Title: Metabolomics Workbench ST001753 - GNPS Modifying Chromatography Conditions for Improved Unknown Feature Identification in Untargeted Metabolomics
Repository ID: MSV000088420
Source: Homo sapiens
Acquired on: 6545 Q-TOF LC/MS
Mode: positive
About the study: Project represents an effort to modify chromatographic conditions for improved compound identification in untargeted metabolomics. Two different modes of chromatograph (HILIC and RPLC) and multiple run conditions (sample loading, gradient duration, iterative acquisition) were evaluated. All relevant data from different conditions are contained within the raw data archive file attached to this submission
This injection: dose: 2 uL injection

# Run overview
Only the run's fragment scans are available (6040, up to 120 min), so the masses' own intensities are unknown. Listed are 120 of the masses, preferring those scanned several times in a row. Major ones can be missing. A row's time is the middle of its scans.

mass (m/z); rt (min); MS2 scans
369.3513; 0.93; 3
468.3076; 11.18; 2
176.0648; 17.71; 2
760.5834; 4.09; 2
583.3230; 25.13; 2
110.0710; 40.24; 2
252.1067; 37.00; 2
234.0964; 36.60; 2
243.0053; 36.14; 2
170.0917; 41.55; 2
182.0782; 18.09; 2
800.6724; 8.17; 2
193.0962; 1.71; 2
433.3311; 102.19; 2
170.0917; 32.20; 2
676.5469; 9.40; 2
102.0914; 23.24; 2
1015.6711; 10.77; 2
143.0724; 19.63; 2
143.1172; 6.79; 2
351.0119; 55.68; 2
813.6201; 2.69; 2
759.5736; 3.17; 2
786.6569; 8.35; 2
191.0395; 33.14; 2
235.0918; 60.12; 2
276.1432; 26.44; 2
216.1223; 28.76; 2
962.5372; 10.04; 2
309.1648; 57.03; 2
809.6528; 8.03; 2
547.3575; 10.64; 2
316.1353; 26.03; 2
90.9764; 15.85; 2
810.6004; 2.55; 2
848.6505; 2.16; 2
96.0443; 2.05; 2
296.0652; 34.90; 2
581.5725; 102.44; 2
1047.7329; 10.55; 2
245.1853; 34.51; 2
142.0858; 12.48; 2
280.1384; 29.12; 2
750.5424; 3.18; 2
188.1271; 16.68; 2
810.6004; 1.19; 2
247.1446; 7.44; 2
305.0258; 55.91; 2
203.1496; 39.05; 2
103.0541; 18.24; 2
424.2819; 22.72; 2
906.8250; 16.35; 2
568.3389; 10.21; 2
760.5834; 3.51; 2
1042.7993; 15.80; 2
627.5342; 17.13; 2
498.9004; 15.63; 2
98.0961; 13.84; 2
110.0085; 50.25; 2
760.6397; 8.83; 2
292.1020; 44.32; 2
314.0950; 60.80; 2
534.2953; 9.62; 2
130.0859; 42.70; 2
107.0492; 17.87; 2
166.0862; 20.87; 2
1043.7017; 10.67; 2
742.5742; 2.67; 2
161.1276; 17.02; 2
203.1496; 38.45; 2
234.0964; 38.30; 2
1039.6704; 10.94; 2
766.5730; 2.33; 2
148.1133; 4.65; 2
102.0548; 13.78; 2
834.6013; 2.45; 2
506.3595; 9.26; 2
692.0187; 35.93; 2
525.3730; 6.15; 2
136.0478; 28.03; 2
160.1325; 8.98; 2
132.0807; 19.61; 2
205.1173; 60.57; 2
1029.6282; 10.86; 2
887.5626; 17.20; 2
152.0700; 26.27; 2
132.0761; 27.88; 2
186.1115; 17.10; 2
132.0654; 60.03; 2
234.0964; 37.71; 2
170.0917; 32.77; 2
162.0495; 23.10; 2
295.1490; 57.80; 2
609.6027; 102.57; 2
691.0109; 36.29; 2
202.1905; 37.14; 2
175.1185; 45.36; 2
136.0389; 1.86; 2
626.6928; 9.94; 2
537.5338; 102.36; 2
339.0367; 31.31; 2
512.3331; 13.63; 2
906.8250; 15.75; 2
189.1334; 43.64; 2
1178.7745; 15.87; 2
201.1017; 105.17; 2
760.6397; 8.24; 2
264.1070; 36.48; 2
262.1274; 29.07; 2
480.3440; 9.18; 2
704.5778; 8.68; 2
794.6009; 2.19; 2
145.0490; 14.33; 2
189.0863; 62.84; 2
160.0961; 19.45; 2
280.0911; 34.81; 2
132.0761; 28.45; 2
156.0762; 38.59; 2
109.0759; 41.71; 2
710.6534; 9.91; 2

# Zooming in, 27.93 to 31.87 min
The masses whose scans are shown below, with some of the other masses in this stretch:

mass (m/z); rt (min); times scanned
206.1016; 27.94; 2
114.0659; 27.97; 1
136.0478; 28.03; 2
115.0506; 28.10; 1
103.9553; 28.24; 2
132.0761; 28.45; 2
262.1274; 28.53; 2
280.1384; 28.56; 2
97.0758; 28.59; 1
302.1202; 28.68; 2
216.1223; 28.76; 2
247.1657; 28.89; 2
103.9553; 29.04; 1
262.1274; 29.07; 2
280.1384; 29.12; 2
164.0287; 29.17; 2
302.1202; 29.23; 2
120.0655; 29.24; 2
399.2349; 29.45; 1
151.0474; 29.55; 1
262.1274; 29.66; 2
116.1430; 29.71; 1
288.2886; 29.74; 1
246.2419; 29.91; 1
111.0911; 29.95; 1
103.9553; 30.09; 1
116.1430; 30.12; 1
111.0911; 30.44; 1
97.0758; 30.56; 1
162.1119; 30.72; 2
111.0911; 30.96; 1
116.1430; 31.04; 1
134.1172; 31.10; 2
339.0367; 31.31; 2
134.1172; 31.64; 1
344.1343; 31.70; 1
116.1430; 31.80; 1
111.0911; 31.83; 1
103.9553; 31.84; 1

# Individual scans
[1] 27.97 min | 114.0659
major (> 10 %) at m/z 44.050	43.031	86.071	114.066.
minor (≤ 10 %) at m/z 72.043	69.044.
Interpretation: Tentatively Creatinine, CN1CC(=O)NC1=N or a related isomer (C4H7N3O, [M+H]+).
Peak formulas, by exact mass: 44.050 = C2H6N+ | 72.043 = C3H6NO+ | 86.071 = C3H8N3+ | 114.066 = C4H8N3O+ (precursor)
Ranked candidates for C4H7N3O [M+H]+: Creatinine, CN1CC(=O)NC1=N: 49% | none of these: 51%

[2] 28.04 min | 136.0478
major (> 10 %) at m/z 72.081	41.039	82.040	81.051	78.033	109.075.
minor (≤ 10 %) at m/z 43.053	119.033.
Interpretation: Elutes with scan 1, and the two masses fit one molecule, C4H7N3O, as [M+H]+ there and [M+Na]+ here. That would make the ion C4H7N3NaO+.

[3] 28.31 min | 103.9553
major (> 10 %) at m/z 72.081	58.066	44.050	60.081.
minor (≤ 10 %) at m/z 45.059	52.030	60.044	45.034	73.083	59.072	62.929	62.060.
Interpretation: No formula scored well. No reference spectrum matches.

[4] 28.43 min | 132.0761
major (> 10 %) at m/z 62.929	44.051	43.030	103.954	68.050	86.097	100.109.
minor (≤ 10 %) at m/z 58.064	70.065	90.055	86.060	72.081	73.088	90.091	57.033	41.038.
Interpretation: Best ion formula, uncertain: C4H10N3O2+. Another ion of the same compound would help confirm this. Much of the strong signal is not assigned to this ion.

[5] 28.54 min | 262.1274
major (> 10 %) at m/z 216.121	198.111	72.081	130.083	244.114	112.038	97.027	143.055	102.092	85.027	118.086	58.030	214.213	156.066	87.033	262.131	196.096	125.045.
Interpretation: Ion formula C11H20NO6+; adduct and structure open. Likely class: Carboxylic acids and derivatives.
Peak formulas, by exact mass: 72.081 = C4H10N+ | 85.027 = C4H5O2+ | 97.027 = C5H5O2+ | 102.092 = C5H12NO+ | 112.038 = C5H6NO2+ | 118.086 = C5H12NO2+ | 125.045 = C3H9O5+ | 156.066 = C7H10NO3+ | 196.096 = C10H14NO3+ | 198.111 = C10H16NO3+
Ranked candidates for C11H21NO7 [M+H-H2O]+: N-(1-Deoxy-1-fructosyl)valine, CC(C)C(NCC1(O)OC(CO)C(O)C1O)C(=O)O: 15% | CC(C)C(NCC(=O)C(O)C(O)C(O)CO)C(=O)O: 10% | N-(1-deoxy-fructopyranos-1-yl)-valine betaine, CC(C)C(NCC1(O)OCC(O)C(O)C1O)C(=O)O: 4% | none of these: 71%

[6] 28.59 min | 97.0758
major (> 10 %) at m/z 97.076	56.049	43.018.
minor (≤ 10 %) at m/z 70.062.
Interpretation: Ion formula C5H9N2+; adduct and structure open.
Peak formulas, by exact mass: 56.049 = C3H6N+ | 97.076 = C5H9N2+ (precursor)

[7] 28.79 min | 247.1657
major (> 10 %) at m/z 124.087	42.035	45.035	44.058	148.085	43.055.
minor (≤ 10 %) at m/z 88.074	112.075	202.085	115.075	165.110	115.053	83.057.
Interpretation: Best ion formula, uncertain: C12H19N6+. Another ion of the same compound would help confirm this.
Peak formulas, by exact mass: 124.087 = C6H10N3+

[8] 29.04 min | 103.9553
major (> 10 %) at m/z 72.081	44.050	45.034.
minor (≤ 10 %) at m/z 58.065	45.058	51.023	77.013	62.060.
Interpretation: No formula scored well. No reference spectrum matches.

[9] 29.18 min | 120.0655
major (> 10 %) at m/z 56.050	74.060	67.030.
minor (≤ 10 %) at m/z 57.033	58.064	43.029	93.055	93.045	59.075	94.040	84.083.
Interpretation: Tentatively threonine, CC(O)C(N)C(=O)O (C4H9NO3, [M+H]+). Likely class: Carboxylic acids and derivatives.
Peak formulas, by exact mass: 56.050 = C3H6N+ | 57.033 = C3H5O+ | 58.064 = C3H8N+ | 74.060 = C3H8NO+ | 93.055 = C3H9O3+
Ranked candidates for C4H9NO3 [M+H]+: threonine, CC(O)C(N)C(=O)O: 60% | N-(1,1-dihydroxypropan-2-yl)formamide, CC(NC=O)C(O)O: 4% | N-(1,2-dihydroxypropyl)formamide, CC(O)C(O)NC=O: 3% | none of these: 33%

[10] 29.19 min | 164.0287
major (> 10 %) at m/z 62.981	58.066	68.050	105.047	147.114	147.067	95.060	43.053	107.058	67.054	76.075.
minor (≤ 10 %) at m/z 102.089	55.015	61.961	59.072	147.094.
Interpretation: Appears at about the same time as scan 9, and together they fit one molecule, C4H9NO3, as [M+H]+ there and [M+2Na-H]+ here. Going by this scan only: No formula scored well. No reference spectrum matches.

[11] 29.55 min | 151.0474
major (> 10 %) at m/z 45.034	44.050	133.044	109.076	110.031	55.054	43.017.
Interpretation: By mass alone: 55.054 C4H7+, 45.034 C2H5O+, 44.050 C2H6N+, 43.017 C2H3O+. No formula scored well. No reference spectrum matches.

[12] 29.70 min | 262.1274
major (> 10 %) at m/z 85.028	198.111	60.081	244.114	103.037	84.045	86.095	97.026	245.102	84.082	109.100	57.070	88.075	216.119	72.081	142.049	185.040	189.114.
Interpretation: Level 3: CAR 4:1;O2 | C11H19NO6 | [M+H]+.
Peak formulas, by exact mass: 57.070 = C4H9+ | 60.081 = C3H10N+ | 72.081 = C4H10N+ | 84.045 = C4H6NO+ | 85.028 = C4H5O2+ | 86.095 = C5H12N+ | 88.075 = C4H10NO+ | 109.100 = C8H13+ | 142.049 = C6H8NO3+ | 245.102 = C11H17O6+

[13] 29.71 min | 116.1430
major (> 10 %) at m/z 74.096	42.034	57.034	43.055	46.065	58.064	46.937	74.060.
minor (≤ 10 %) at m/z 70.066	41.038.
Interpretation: Likely formula C7H17N ([M+H]+, ion C7H18N+). Likely class: Organonitrogen compounds.
Peak formulas, by exact mass: 43.055 = C3H7+ | 46.065 = C2H8N+ | 74.096 = C4H12N+
Ranked candidates for C7H17N [M+H]+: Tuaminoheptane, CCCCCC(C)N: 44% | N-methyl-N-propan-2-ylpropan-1-amine, CCCN(C)C(C)C: 6% | CCCN(CC)CC: 4% | none of these: 46%

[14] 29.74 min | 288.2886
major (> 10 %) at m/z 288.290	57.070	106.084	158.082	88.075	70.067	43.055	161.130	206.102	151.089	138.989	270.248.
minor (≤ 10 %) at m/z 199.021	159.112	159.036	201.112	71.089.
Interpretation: Ion formula C17H38NO2+; adduct and structure open.

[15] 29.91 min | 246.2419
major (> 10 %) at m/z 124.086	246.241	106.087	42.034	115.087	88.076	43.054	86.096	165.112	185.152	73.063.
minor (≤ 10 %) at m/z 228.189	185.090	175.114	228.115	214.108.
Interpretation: Ion formula C14H32NO2+; adduct and structure open.

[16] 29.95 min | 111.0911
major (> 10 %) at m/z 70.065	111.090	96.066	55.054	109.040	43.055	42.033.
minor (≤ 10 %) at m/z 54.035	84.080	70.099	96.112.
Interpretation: Ion formula C6H11N2+; adduct and structure open.
Peak formulas, by exact mass: 42.033 = C2H4N+ | 43.055 = C3H7+ | 54.035 = C3H4N+ | 55.054 = C4H7+ | 70.065 = C4H8N+ | 84.080 = C5H10N+ | 111.090 = C6H11N2+ (precursor)

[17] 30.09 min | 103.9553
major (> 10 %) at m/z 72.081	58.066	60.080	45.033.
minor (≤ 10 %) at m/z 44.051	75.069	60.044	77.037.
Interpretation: No formula scored well. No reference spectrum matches.

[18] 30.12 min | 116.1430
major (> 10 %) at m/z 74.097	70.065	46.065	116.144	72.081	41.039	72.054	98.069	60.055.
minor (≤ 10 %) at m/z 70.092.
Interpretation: Likely formula C7H17N ([M+H]+, ion C7H18N+). Likely class: Organonitrogen compounds.
Peak formulas, by exact mass: 41.039 = C3H5+ | 46.065 = C2H8N+ | 72.081 = C4H10N+ | 74.097 = C4H12N+ | 116.144 = C7H18N+ (precursor)

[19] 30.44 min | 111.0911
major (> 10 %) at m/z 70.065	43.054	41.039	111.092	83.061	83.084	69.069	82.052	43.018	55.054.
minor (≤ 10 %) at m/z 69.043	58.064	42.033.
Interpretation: Best ion formula, uncertain: C6H11N2+. The call may need more than this one scan.
Peak formulas, by exact mass: 41.039 = C3H5+ | 42.033 = C2H4N+ | 43.054 = C3H7+ | 55.054 = C4H7+ | 58.064 = C3H8N+ | 69.069 = C5H9+ | 70.065 = C4H8N+ | 83.061 = C4H7N2+ | 111.092 = C6H11N2+ (precursor)

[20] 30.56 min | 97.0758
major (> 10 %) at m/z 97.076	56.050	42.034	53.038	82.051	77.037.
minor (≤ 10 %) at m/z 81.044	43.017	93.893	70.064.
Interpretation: Ion formula C5H9N2+; adduct and structure open.
Peak formulas, by exact mass: 42.034 = C2H4N+ | 53.038 = C4H5+ | 56.050 = C3H6N+ | 70.064 = C4H8N+ | 81.044 = C4H5N2+ | 97.076 = C5H9N2+ (precursor)

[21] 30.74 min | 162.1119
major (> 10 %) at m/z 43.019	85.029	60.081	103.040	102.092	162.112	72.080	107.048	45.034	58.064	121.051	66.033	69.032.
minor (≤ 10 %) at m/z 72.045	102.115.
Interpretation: Ion formula C7H16NO3+; adduct and structure open. Likely class: Organonitrogen compounds.
Peak formulas, by exact mass: 45.034 = C2H5O+ | 58.064 = C3H8N+ | 60.081 = C3H10N+ | 66.033 = C4H4N+ | 72.045 = C3H6NO+ | 72.080 = C4H10N+ | 85.029 = C4H5O2+ | 102.092 = C5H12NO+ | 162.112 = C7H16NO3+ (precursor)

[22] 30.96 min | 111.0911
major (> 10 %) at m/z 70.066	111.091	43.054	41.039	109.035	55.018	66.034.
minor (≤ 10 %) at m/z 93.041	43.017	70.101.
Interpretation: Ion formula C6H11N2+; adduct and structure open.
Peak formulas, by exact mass: 41.039 = C3H5+ | 43.054 = C3H7+ | 66.034 = C4H4N+ | 70.066 = C4H8N+ | 111.091 = C6H11N2+ (precursor)

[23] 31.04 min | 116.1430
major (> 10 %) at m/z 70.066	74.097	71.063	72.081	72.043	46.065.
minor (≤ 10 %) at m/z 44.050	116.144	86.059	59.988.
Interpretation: Best ion formula, uncertain: C7H18N+. The call may need more than this one scan. Much of the strong signal is not assigned to this ion.

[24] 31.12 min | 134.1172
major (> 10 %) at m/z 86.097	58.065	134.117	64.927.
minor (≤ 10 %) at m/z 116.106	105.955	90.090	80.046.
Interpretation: Likely formula C6H15NO2 ([M+H]+, ion C6H16NO2+).
Peak formulas, by exact mass: 58.065 = C3H8N+ | 86.097 = C5H12N+ | 90.090 = C4H12NO+ | 116.106 = C6H14NO+ | 134.117 = C6H16NO2+ (precursor)

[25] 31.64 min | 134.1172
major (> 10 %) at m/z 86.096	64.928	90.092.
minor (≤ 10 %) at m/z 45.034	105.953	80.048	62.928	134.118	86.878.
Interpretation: Likely formula C6H15NO2 ([M+H]+, ion C6H16NO2+).
Peak formulas, by exact mass: 45.034 = C2H5O+ | 86.096 = C5H12N+ | 90.092 = C4H12NO+ | 134.118 = C6H16NO2+ (precursor)

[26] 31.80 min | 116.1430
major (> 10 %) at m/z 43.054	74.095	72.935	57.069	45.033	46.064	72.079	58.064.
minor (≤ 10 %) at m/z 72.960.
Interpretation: Tentatively Heptylamine, CCCCCCCN (C7H17N, [M+H]+).

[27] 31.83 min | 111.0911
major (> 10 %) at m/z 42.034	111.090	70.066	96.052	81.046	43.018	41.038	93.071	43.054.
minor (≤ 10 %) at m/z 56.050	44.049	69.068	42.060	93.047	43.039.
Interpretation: By mass alone: 70.066 C4H8N+, 56.050 C3H6N+, 44.049 C2H6N+, 43.054 C3H7+, 42.034 C2H4N+, 41.038 C3H5+. Often a marker: 70.066 (proline immonium); isomers are possible. Ranked ion formulas (unconfirmed): C6H11N2+ 0.48. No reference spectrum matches.

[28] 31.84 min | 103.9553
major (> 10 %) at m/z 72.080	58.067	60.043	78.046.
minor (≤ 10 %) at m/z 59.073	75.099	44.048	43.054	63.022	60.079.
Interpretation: No formula scored well. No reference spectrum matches.

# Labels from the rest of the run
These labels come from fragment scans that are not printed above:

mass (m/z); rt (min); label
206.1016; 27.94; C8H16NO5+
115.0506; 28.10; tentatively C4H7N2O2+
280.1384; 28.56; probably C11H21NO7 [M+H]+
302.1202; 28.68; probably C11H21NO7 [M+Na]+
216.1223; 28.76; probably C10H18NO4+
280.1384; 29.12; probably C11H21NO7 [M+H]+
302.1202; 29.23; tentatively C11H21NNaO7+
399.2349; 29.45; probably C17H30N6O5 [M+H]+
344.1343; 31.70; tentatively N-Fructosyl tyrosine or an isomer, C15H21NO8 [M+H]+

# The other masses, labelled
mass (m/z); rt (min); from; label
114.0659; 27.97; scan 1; tentatively Creatinine or an isomer, C4H7N3O [M+H]+
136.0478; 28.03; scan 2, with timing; probably [M+Na]+ of the molecule that gives 114.0659 (tentatively Creatinine or an isomer)
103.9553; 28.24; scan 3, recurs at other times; no label (perhaps background, or a peak's tail)
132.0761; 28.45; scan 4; tentatively C4H10N3O2+ (the spectrum may be mixed)
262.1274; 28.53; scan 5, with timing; probably [M+H-H2O]+ of the molecule that gives 280.1384 (C11H21NO7)
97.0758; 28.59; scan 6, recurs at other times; C5H9N2+ (perhaps background, or a peak's tail)
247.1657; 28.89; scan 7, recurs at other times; tentatively C12H19N6+ (perhaps background, or a peak's tail)
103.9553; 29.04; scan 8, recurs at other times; no label (perhaps background, or a peak's tail)
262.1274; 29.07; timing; probably [M+H-H2O]+ of the molecule that gives 280.1384 (C11H21NO7)
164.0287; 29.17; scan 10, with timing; probably [M+2Na-H]+ of the molecule that gives 120.0655 (tentatively threonine)
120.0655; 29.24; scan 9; tentatively threonine, C4H9NO3 [M+H]+
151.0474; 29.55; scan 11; no label
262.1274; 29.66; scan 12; CAR 4:1;O2, C11H19NO6 [M+H]+
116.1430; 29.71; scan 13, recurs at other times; probably C7H17N [M+H]+ (perhaps background, or a peak's tail)
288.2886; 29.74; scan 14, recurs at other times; probably C17H38NO2+ (perhaps background, or a peak's tail)
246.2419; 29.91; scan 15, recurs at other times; probably C14H32NO2+ (perhaps background, or a peak's tail)
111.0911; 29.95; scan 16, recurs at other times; C6H11N2+ (perhaps background, or a peak's tail)
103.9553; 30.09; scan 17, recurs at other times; no label (perhaps background, or a peak's tail)
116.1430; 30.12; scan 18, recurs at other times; probably C7H17N [M+H]+ (perhaps background, or a peak's tail)
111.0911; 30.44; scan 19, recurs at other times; tentatively C6H11N2+ (perhaps background, or a peak's tail)
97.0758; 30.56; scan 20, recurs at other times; C5H9N2+ (perhaps background, or a peak's tail)
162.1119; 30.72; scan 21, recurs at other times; C7H16NO3+ (perhaps background, or a peak's tail)
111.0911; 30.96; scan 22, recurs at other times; C6H11N2+ (perhaps background, or a peak's tail)
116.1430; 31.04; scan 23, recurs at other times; tentatively C7H18N+ (the spectrum may be mixed) (perhaps background, or a peak's tail)
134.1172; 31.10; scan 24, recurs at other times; probably C6H15NO2 [M+H]+ (perhaps background, or a peak's tail)
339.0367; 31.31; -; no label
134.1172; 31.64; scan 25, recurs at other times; probably C6H15NO2 [M+H]+ (perhaps background, or a peak's tail)
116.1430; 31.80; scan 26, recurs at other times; tentatively Heptylamine, C7H17N [M+H]+ (perhaps background, or a peak's tail)
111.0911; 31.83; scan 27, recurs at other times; no label (perhaps background, or a peak's tail)
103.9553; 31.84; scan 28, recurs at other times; no label (perhaps background, or a peak's tail)

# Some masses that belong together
- At 27.97 min, 2 masses probably come from one molecule, tentatively Creatinine or an isomer (C4H7N3O): 114.0659 [M+H]+ and 136.0478 [M+Na]+.
- At 28.56 min, 2 masses probably come from one molecule, C11H21NO7: 280.1384 [M+H]+ and 262.1274 [M+H-H2O]+.
- At 29.12 min, 2 masses probably come from one molecule, C11H21NO7: 280.1384 [M+H]+ and 262.1274 [M+H-H2O]+.
- At 29.24 min, 2 masses probably come from one molecule, tentatively threonine (C4H9NO3): 120.0655 [M+H]+ and 164.0287 [M+2Na-H]+.